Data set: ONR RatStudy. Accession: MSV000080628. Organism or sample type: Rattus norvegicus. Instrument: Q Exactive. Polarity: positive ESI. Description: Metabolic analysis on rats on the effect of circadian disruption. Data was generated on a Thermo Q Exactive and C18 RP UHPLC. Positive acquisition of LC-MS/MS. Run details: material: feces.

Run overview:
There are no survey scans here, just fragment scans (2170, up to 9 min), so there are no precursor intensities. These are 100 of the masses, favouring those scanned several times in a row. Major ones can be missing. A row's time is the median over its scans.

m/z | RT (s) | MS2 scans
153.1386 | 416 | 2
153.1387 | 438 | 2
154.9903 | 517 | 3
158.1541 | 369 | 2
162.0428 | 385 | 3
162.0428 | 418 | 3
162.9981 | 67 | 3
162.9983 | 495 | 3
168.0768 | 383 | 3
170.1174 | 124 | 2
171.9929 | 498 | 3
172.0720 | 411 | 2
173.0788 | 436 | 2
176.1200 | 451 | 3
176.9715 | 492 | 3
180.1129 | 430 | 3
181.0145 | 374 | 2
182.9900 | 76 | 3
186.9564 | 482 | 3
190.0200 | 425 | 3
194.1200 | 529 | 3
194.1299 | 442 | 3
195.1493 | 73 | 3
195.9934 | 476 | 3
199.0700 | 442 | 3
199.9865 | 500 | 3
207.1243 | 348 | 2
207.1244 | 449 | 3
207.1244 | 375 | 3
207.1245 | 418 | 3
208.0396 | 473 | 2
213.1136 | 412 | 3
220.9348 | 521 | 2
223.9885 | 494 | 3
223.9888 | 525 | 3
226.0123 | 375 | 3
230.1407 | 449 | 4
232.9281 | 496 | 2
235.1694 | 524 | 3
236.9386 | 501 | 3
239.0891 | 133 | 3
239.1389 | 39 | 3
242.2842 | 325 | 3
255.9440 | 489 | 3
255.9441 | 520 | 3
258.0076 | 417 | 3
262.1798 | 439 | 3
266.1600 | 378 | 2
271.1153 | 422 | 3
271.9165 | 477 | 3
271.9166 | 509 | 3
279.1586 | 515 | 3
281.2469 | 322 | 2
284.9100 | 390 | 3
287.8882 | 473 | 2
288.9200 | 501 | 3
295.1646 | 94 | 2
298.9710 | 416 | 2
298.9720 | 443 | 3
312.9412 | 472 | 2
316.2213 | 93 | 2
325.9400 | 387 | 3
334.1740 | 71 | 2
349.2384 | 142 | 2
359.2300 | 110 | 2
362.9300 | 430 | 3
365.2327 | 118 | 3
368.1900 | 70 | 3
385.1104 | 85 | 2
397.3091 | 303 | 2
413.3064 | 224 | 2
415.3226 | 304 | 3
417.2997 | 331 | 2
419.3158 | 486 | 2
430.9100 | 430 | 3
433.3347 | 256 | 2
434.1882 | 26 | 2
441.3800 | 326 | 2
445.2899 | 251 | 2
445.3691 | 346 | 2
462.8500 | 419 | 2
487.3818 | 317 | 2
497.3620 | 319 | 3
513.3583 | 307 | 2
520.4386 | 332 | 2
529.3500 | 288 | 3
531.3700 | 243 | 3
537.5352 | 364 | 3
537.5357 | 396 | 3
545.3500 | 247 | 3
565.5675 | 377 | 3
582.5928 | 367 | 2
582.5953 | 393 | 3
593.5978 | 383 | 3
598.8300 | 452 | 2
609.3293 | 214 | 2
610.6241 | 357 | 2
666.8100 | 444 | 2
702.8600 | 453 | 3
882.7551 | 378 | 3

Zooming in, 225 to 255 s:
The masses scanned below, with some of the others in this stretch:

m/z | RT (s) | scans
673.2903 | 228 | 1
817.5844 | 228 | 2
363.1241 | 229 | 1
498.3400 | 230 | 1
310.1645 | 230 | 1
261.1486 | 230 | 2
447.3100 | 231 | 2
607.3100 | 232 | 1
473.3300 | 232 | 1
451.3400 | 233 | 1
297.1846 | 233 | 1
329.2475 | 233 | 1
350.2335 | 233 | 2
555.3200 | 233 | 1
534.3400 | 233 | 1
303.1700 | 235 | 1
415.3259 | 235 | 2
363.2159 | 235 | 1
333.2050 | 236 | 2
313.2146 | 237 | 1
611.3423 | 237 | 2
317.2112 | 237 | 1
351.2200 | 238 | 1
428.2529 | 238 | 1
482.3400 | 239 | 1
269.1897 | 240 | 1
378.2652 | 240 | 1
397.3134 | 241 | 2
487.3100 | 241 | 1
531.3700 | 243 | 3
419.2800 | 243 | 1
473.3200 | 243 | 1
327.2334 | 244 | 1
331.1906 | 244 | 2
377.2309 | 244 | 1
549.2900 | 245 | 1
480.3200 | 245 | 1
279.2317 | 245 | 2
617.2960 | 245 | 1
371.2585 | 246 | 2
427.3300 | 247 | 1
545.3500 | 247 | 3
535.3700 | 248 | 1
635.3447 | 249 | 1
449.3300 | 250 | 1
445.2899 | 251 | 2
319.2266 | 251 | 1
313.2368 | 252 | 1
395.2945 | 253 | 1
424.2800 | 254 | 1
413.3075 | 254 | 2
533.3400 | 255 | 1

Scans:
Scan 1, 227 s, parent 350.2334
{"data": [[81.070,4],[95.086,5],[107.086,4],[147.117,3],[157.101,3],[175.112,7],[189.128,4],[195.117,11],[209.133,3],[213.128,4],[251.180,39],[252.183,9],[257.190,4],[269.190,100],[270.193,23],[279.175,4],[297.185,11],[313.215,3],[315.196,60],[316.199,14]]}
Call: [M+NH4]+ of C20H28O4; a weak lead is CC(C)(O)c1ccc2c(c1)C(O)CC1C(C)(C(=O)O)CCCC21C or something close to it.
Peaks: 95.086 C7H11+; 175.112 C12H15O+; 189.128 C13H17O+; 251.180 C19H23+; 269.190 C19H25O+; 297.185 C20H25O2+; 315.196 C20H27O3+
Ranked candidates for C20H28O4 [M+NH4]+: 28% CC(C)(O)c1ccc2c(c1)C(O)CC1C(C)(C(=O)O)CCCC21C; 12% CC(CO)c1ccc2c(c1)C(O)CC1C(C)(C(=O)O)CCCC21C; 5% 1beta,7beta-Dihydroxydehydroabietic acid, CC(C)c1ccc2c(c1)C(O)CC1C(C)(C(=O)O)CCC(O)C21C; 3% CC(C)(O)c1ccc2c(c1)CCC1C(C)(C(=O)O)CCC(O)C21C; 3% CC(O)(CO)c1ccc2c(c1)CCC1C(C)(C(=O)O)CCCC21C; 49% not listed

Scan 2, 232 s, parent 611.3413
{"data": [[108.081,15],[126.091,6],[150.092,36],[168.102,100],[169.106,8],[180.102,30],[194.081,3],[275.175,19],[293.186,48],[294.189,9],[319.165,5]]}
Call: Best ion formula, uncertain: C33H47N4O7+. Class: Tetrapyrroles and derivatives.
Peaks: 108.081 C7H10N+; 126.091 C7H12NO+; 150.092 C9H12NO+; 168.102 C9H14NO2+; 180.102 C10H14NO2+; 275.175 C16H23N2O2+; 293.186 C16H25N2O3+; 319.165 C17H23N2O4+

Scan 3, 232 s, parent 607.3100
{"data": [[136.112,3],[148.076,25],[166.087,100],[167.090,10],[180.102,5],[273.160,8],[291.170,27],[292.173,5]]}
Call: Best ion formula, uncertain: C33H43N4O7+. Class: Tetrapyrroles and derivatives.
Peaks: 148.076 C9H10NO+; 166.087 C9H12NO2+; 180.102 C10H14NO2+; 273.160 C16H21N2O2+; 291.170 C16H23N2O3+

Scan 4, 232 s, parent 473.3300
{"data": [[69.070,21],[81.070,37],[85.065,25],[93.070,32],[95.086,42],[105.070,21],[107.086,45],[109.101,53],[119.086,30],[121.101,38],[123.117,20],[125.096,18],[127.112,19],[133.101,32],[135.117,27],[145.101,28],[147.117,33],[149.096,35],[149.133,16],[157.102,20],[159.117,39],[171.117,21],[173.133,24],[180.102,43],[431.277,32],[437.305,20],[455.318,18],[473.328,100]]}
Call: Formula candidates: C29H46ClN2O+, score 0.10. Neutral losses: H2O to 455.318. Small ions: 173.133 C13H17+, 171.117 C13H15+, 159.117 C12H15+, 157.102 C12H13+, 149.133 C11H17+, 147.117 C11H15+, 145.101 C11H13+, 135.117 C10H15+, 133.101 C10H13+, 123.117 C9H15+, 121.101 C9H13+, 119.086 C9H11+, 109.101 C8H13+, 107.086 C8H11+, 105.070 C8H9+, 95.086 C7H11+, 93.070 C7H9+, 81.070 C6H9+, 69.070 C5H9+.

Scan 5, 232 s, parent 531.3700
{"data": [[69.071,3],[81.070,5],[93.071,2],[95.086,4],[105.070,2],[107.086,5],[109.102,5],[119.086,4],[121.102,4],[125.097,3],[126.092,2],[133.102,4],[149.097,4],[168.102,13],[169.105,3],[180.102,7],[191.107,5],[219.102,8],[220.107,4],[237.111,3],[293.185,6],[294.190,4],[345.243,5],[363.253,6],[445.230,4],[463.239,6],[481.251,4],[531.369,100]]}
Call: Best ion formula, uncertain: C32H51O6+. A better scan would help confirm this.
Peaks: 69.071 C5H9+; 81.070 C6H9+; 93.071 C7H9+; 95.086 C7H11+; 105.070 C8H9+; 107.086 C8H11+; 109.102 C8H13+; 119.086 C9H11+; 121.102 C9H13+; 125.097 C8H13O+; 133.102 C10H13+; 149.097 C10H13O+; 191.107 C12H15O2+; 219.102 C13H15O3+; 237.111 C13H17O4+; 345.243 C22H33O3+; 363.253 C22H35O4+; 531.369 precursor

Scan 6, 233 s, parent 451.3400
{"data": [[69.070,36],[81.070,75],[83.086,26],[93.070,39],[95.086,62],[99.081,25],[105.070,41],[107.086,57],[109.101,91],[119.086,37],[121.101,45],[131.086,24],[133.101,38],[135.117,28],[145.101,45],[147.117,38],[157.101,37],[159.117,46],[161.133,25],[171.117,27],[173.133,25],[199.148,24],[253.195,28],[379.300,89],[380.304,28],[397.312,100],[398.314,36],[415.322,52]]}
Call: Ion C27H47O5+, likely [M+H]+ of C27H46O5; structure open. Class: Steroids and steroid derivatives.
Peaks: 69.070 C5H9+; 81.070 C6H9+; 83.086 C6H11+; 93.070 C7H9+; 95.086 C7H11+; 99.081 C6H11O+; 105.070 C8H9+; 107.086 C8H11+; 109.101 C8H13+; 119.086 C9H11+; 121.101 C9H13+; 131.086 C10H11+; 133.101 C10H13+; 135.117 C10H15+; 145.101 C11H13+; 147.117 C11H15+; 157.101 C12H13+; 159.117 C12H15+; 161.133 C12H17+; 171.117 C13H15+; 173.133 C13H17+; 199.148 C15H19+; 379.300 C27H39O+; 397.312 C27H41O2+; 415.322 C27H43O3+

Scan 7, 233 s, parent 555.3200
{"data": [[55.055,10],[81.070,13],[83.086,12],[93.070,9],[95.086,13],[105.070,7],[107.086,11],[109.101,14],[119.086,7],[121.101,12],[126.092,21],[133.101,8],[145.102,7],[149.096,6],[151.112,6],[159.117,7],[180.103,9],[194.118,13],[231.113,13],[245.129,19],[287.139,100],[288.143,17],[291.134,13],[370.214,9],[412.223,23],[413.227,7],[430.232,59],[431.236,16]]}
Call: Small ions: 159.117 C12H15+, 151.112 C10H15O+, 145.102 C11H13+, 133.101 C10H13+, 121.101 C9H13+, 119.086 C9H11+, 109.101 C8H13+, 107.086 C8H11+, 105.070 C8H9+, 95.086 C7H11+, 93.070 C7H9+, 83.086 C6H11+, 81.070 C6H9+, 55.055 C4H7+.

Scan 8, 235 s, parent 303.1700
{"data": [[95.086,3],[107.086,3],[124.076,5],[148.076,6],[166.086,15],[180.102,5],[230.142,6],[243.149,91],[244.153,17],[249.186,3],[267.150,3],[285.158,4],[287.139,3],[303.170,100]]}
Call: The ion is C17H23N2O3+. Class: Tetrapyrroles and derivatives.
Peaks: 124.076 C7H10NO+; 148.076 C9H10NO+; 166.086 C9H12NO2+; 180.102 C10H14NO2+; 243.149 C15H19N2O+; 285.158 C17H21N2O2+; 303.170 precursor

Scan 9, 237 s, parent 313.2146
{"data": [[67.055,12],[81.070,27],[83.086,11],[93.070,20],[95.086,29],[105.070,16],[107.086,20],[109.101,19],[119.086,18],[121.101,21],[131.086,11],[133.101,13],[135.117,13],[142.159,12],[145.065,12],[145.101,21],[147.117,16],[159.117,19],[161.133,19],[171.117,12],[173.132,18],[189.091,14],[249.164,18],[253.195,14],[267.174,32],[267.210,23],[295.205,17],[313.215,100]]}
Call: The ion is C21H29O2+.
Peaks: 67.055 C5H7+; 81.070 C6H9+; 83.086 C6H11+; 93.070 C7H9+; 95.086 C7H11+; 105.070 C8H9+; 107.086 C8H11+; 109.101 C8H13+; 119.086 C9H11+; 121.101 C9H13+; 131.086 C10H11+; 133.101 C10H13+; 135.117 C10H15+; 145.065 C10H9O+; 145.101 C11H13+; 147.117 C11H15+; 159.117 C12H15+; 161.133 C12H17+; 171.117 C13H15+; 173.132 C13H17+; 189.091 C12H13O2+; 249.164 C19H21+; 253.195 C19H25+; 267.174 C19H23O+; 267.210 C20H27+; 295.205 C21H27O+; 313.215 precursor

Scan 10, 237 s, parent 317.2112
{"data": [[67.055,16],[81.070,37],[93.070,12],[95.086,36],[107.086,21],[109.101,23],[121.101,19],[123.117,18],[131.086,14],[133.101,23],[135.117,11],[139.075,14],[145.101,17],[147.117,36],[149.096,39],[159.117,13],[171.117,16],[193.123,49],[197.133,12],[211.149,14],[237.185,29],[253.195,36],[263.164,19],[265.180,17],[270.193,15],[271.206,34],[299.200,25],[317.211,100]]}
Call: The ion is C20H29O3+.
Peaks: 67.055 C5H7+; 81.070 C6H9+; 93.070 C7H9+; 95.086 C7H11+; 107.086 C8H11+; 109.101 C8H13+; 121.101 C9H13+; 123.117 C9H15+; 131.086 C10H11+; 133.101 C10H13+; 135.117 C10H15+; 139.075 C8H11O2+; 145.101 C11H13+; 147.117 C11H15+; 149.096 C10H13O+; 159.117 C12H15+; 171.117 C13H15+; 193.123 C12H17O2+; 197.133 C15H17+; 211.149 C16H19+; 237.185 C15H25O2+; 253.195 C19H25+; 263.164 C16H23O3+; 265.180 C16H25O3+; 271.206 C19H27O+; 299.200 C20H27O2+; 317.211 precursor

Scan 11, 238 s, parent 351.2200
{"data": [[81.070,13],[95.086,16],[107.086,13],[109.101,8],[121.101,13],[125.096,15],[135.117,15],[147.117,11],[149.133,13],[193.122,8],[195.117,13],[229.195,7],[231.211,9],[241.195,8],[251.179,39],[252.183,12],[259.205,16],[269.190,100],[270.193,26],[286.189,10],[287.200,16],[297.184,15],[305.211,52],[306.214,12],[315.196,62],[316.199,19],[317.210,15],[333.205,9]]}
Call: Small ions: 149.133 C11H17+, 147.117 C11H15+, 135.117 C10H15+, 121.101 C9H13+, 109.101 C8H13+, 107.086 C8H11+, 95.086 C7H11+, 81.070 C6H9+.

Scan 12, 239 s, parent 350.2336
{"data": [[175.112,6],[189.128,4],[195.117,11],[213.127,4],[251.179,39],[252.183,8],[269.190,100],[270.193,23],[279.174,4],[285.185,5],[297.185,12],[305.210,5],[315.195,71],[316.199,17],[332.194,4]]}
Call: [M+NH4]+ of C20H28O4; a weak lead is CC(C)(O)c1ccc2c(c1)C(O)CC1C(C)(C(=O)O)CCCC21C or something close to it.
Peaks: 175.112 C12H15O+; 251.179 C19H23+; 269.190 C19H25O+; 285.185 C19H25O2+; 297.185 C20H25O2+; 305.210 C19H29O3+; 315.195 C20H27O3+
Ranked candidates for C20H28O4 [M+NH4]+: 28% CC(C)(O)c1ccc2c(c1)C(O)CC1C(C)(C(=O)O)CCCC21C; 12% CC(CO)c1ccc2c(c1)C(O)CC1C(C)(C(=O)O)CCCC21C; 5% 1beta,7beta-Dihydroxydehydroabietic acid, CC(C)c1ccc2c(c1)C(O)CC1C(C)(C(=O)O)CCC(O)C21C; 3% CC(C)(O)c1ccc2c(c1)CCC1C(C)(C(=O)O)CCC(O)C21C; 3% CC(O)(CO)c1ccc2c(c1)CCC1C(C)(C(=O)O)CCCC21C; 49% not listed

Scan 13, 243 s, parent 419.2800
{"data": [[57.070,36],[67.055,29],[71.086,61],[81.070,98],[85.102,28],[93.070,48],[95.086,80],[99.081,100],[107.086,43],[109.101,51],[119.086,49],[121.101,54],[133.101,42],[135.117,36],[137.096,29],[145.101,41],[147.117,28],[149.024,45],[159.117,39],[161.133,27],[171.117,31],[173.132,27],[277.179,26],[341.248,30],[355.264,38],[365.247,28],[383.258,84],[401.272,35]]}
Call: Ion C25H39O5+, likely [M+H]+ of C25H38O5; structure open.
Peaks: 57.070 C4H9+; 67.055 C5H7+; 71.086 C5H11+; 81.070 C6H9+; 85.102 C6H13+; 93.070 C7H9+; 95.086 C7H11+; 99.081 C6H11O+; 107.086 C8H11+; 109.101 C8H13+; 119.086 C9H11+; 121.101 C9H13+; 133.101 C10H13+; 135.117 C10H15+; 137.096 C9H13O+; 145.101 C11H13+; 147.117 C11H15+; 149.024 C8H5O3+; 159.117 C12H15+; 161.133 C12H17+; 171.117 C13H15+; 173.132 C13H17+; 277.179 C17H25O3+; 341.248 C23H33O2+; 355.264 C24H35O2+; 365.247 C25H33O2+; 383.258 C25H35O3+

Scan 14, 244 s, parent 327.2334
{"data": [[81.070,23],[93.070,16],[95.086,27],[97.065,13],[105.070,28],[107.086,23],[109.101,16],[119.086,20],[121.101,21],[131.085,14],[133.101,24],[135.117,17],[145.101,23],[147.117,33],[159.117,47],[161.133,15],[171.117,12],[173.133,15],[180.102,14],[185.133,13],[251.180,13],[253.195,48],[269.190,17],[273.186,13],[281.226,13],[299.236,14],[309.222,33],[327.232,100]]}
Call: The ion is C22H31O2+.
Peaks: 81.070 C6H9+; 93.070 C7H9+; 95.086 C7H11+; 97.065 C6H9O+; 105.070 C8H9+; 107.086 C8H11+; 109.101 C8H13+; 119.086 C9H11+; 121.101 C9H13+; 131.085 C10H11+; 133.101 C10H13+; 135.117 C10H15+; 145.101 C11H13+; 147.117 C11H15+; 159.117 C12H15+; 161.133 C12H17+; 171.117 C13H15+; 173.133 C13H17+; 185.133 C14H17+; 251.180 C19H23+; 253.195 C19H25+; 269.190 C19H25O+; 273.186 C18H25O2+; 281.226 C21H29+; 299.236 C21H31O+; 309.222 C22H29O+; 327.232 precursor

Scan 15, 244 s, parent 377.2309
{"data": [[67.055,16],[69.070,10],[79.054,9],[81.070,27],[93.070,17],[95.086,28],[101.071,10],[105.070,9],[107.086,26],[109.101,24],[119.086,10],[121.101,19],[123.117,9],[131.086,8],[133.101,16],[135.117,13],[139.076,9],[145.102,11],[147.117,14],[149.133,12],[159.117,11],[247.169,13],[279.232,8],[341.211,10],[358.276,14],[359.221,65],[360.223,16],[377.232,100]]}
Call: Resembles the [M+H]+ spectrum of Alfaxalone (CC(=O)C1CCC2C3CCC4CC(O)CCC4(C)C3C(=O)CC12C, m/z 333.2424); the precursor differs by +CO2. So [M+H]+ of C22H32O5. The scaffold is a hypothesis.
Peaks: 67.055 C5H7+; 69.070 C5H9+; 79.054 C6H7+; 81.070 C6H9+; 93.070 C7H9+; 95.086 C7H11+; 105.070 C8H9+; 107.086 C8H11+; 109.101 C8H13+; 119.086 C9H11+; 121.101 C9H13+; 131.086 C10H11+; 133.101 C10H13+; 135.117 C10H15+; 139.076 C8H11O2+; 145.102 C11H13+; 147.117 C11H15+; 149.133 C11H17+; 159.117 C12H15+; 341.211 C22H29O3+; 359.221 C22H31O4+; 377.232 precursor

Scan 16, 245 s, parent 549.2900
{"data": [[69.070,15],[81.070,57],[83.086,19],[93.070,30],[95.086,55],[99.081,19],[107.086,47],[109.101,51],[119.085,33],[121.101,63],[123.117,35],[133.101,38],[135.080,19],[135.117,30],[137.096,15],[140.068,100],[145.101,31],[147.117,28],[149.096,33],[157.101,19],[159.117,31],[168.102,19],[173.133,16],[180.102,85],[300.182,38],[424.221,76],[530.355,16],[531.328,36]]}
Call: Small ions: 173.133 C13H17+, 159.117 C12H15+, 157.101 C12H13+, 149.096 C10H13O+, 147.117 C11H15+, 145.101 C11H13+, 135.117 C10H15+, 133.101 C10H13+, 123.117 C9H15+, 121.101 C9H13+, 119.085 C9H11+, 109.101 C8H13+, 107.086 C8H11+, 95.086 C7H11+, 93.070 C7H9+, 83.086 C6H11+, 81.070 C6H9+, 69.070 C5H9+.

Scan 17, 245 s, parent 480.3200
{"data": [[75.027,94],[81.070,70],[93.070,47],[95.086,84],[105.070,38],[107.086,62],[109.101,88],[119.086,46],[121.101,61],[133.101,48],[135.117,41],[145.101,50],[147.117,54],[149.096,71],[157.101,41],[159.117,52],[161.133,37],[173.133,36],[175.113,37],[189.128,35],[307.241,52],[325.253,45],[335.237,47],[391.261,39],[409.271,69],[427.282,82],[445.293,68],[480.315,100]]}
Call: Small ions: 173.133 C13H17+, 161.133 C12H17+, 159.117 C12H15+, 157.101 C12H13+, 147.117 C11H15+, 145.101 C11H13+, 135.117 C10H15+, 133.101 C10H13+, 121.101 C9H13+, 119.086 C9H11+, 109.101 C8H13+, 107.086 C8H11+, 105.070 C8H9+, 95.086 C7H11+, 93.070 C7H9+, 81.070 C6H9+.

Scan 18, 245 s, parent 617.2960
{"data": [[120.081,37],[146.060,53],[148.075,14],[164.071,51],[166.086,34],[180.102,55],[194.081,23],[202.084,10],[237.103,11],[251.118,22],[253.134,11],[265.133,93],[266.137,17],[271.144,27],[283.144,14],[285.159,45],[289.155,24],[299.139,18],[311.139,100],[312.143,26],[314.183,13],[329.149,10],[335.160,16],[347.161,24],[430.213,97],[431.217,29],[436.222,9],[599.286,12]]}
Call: Ion C34H41N4O7+, likely [M+H]+ of C34H40N4O7; structure open.
Peaks: 120.081 C8H10N+; 146.060 C9H8NO+; 164.071 C9H10NO2+; 166.086 C9H12NO2+; 180.102 C10H14NO2+; 194.081 C10H12NO3+; 237.103 C15H13N2O+; 251.118 C16H15N2O+; 253.134 C16H17N2O+; 265.133 C17H17N2O+; 271.144 C16H19N2O2+; 283.144 C17H19N2O2+; 285.159 C17H21N2O2+; 289.155 C16H21N2O3+; 299.139 C17H19N2O3+; 311.139 C18H19N2O3+; 314.183 C15H26N2O5+•; 329.149 C18H21N2O4+; 335.160 C17H23N2O5+; 347.161 C18H23N2O5+; 430.213 C26H28N3O3+; 436.222 C25H30N3O4+; 599.286 C34H39N4O6+
Ranked candidates for C34H40N4O7 [M+H]+: 11% C=CC1=C(C)C(Cc2[nH]c(C3c4[nH]c(Cc5[nH]c(C=O)c(C)c5CC)c(C)c4C(O)C3C(=O)O)c(CCC(=O)O)c2C)NC1=O (in silico); 89% not listed

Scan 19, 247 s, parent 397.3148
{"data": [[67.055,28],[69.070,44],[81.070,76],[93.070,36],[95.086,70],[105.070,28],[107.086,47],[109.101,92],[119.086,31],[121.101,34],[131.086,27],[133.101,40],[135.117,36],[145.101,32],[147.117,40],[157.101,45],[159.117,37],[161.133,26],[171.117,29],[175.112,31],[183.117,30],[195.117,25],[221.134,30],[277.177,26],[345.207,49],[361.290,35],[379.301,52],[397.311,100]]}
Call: Small ions: 171.117 C13H15+, 161.133 C12H17+, 159.117 C12H15+, 157.101 C12H13+, 147.117 C11H15+, 145.101 C11H13+, 135.117 C10H15+, 133.101 C10H13+, 131.086 C10H11+, 121.101 C9H13+, 119.086 C9H11+, 109.101 C8H13+, 107.086 C8H11+, 105.070 C8H9+, 95.086 C7H11+, 93.070 C7H9+, 81.070 C6H9+, 69.070 C5H9+, 67.055 C5H7+.

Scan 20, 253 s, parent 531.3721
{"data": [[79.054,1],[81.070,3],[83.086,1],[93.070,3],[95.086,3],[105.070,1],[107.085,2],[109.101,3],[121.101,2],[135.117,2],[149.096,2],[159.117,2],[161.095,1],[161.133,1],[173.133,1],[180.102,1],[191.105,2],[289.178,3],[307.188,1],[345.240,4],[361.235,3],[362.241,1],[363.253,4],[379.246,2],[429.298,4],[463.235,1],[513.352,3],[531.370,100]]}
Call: Best ion formula, uncertain: C32H51O6+. A better scan would help confirm this.
Peaks: 79.054 C6H7+; 81.070 C6H9+; 83.086 C6H11+; 93.070 C7H9+; 95.086 C7H11+; 105.070 C8H9+; 107.085 C8H11+; 109.101 C8H13+; 121.101 C9H13+; 135.117 C10H15+; 149.096 C10H13O+; 159.117 C12H15+; 161.095 C11H13O+; 161.133 C12H17+; 173.133 C13H17+; 363.253 C22H35O4+; 379.246 C22H35O5+; 429.298 C27H41O4+; 531.370 precursor

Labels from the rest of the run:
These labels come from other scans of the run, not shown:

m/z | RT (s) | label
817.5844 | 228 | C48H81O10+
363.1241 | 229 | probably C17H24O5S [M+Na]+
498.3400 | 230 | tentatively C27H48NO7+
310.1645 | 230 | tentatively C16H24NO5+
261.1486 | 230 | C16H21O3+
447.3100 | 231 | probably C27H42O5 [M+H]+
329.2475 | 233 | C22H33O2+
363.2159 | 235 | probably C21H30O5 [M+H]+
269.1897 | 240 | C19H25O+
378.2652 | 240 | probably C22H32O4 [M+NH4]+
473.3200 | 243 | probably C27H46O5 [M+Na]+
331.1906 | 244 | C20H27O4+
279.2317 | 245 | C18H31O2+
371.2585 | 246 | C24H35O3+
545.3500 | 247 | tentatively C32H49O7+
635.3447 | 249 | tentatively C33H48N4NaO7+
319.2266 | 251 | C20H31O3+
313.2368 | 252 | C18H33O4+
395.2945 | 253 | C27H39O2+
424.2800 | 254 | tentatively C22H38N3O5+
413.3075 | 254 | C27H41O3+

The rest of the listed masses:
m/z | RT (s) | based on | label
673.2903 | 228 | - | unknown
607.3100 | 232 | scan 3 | tentatively C33H43N4O7+
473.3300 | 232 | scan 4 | unknown
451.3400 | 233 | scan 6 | probably C27H46O5 [M+H]+
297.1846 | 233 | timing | probably [M+H-2H2O]+ of the molecule that gives 350.2335 (C20H28O4)
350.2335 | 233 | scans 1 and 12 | tentatively CC(C)(O)c1ccc2c(c1)C(O)CC1C(C)(C(=O)O)CCCC21C or an isomer, C20H28O4 [M+NH4]+
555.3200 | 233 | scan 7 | unknown
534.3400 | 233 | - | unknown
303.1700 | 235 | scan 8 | C17H23N2O3+
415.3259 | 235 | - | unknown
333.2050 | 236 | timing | probably [M+H]+ of the molecule that gives 350.2335 (C20H28O4)
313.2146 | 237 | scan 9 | C21H29O2+
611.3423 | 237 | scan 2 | tentatively C33H47N4O7+
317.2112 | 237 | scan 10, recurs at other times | C20H29O3+ (perhaps background, or a peak's tail)
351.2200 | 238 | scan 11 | unknown
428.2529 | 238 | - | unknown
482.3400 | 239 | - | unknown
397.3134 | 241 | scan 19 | unknown
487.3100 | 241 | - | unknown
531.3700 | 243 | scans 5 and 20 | tentatively C32H51O6+
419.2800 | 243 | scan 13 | probably C25H38O5 [M+H]+
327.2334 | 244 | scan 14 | C22H31O2+
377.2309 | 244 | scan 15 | probably C22H32O5 [M+H]+
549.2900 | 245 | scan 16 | unknown
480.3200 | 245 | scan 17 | unknown
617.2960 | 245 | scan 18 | probably C34H40N4O7 [M+H]+
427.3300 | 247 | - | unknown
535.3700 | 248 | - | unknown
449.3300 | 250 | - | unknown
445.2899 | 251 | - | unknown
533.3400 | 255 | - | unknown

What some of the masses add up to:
- At 233 s, 3 masses probably come from one molecule, tentatively CC(C)(O)c1ccc2c(c1)C(O)CC1C(C)(C(=O)O)CCCC21C or an isomer (C20H28O4): 350.2335 [M+NH4]+, 333.2050 [M+H]+ and 297.1846 [M+H-2H2O]+.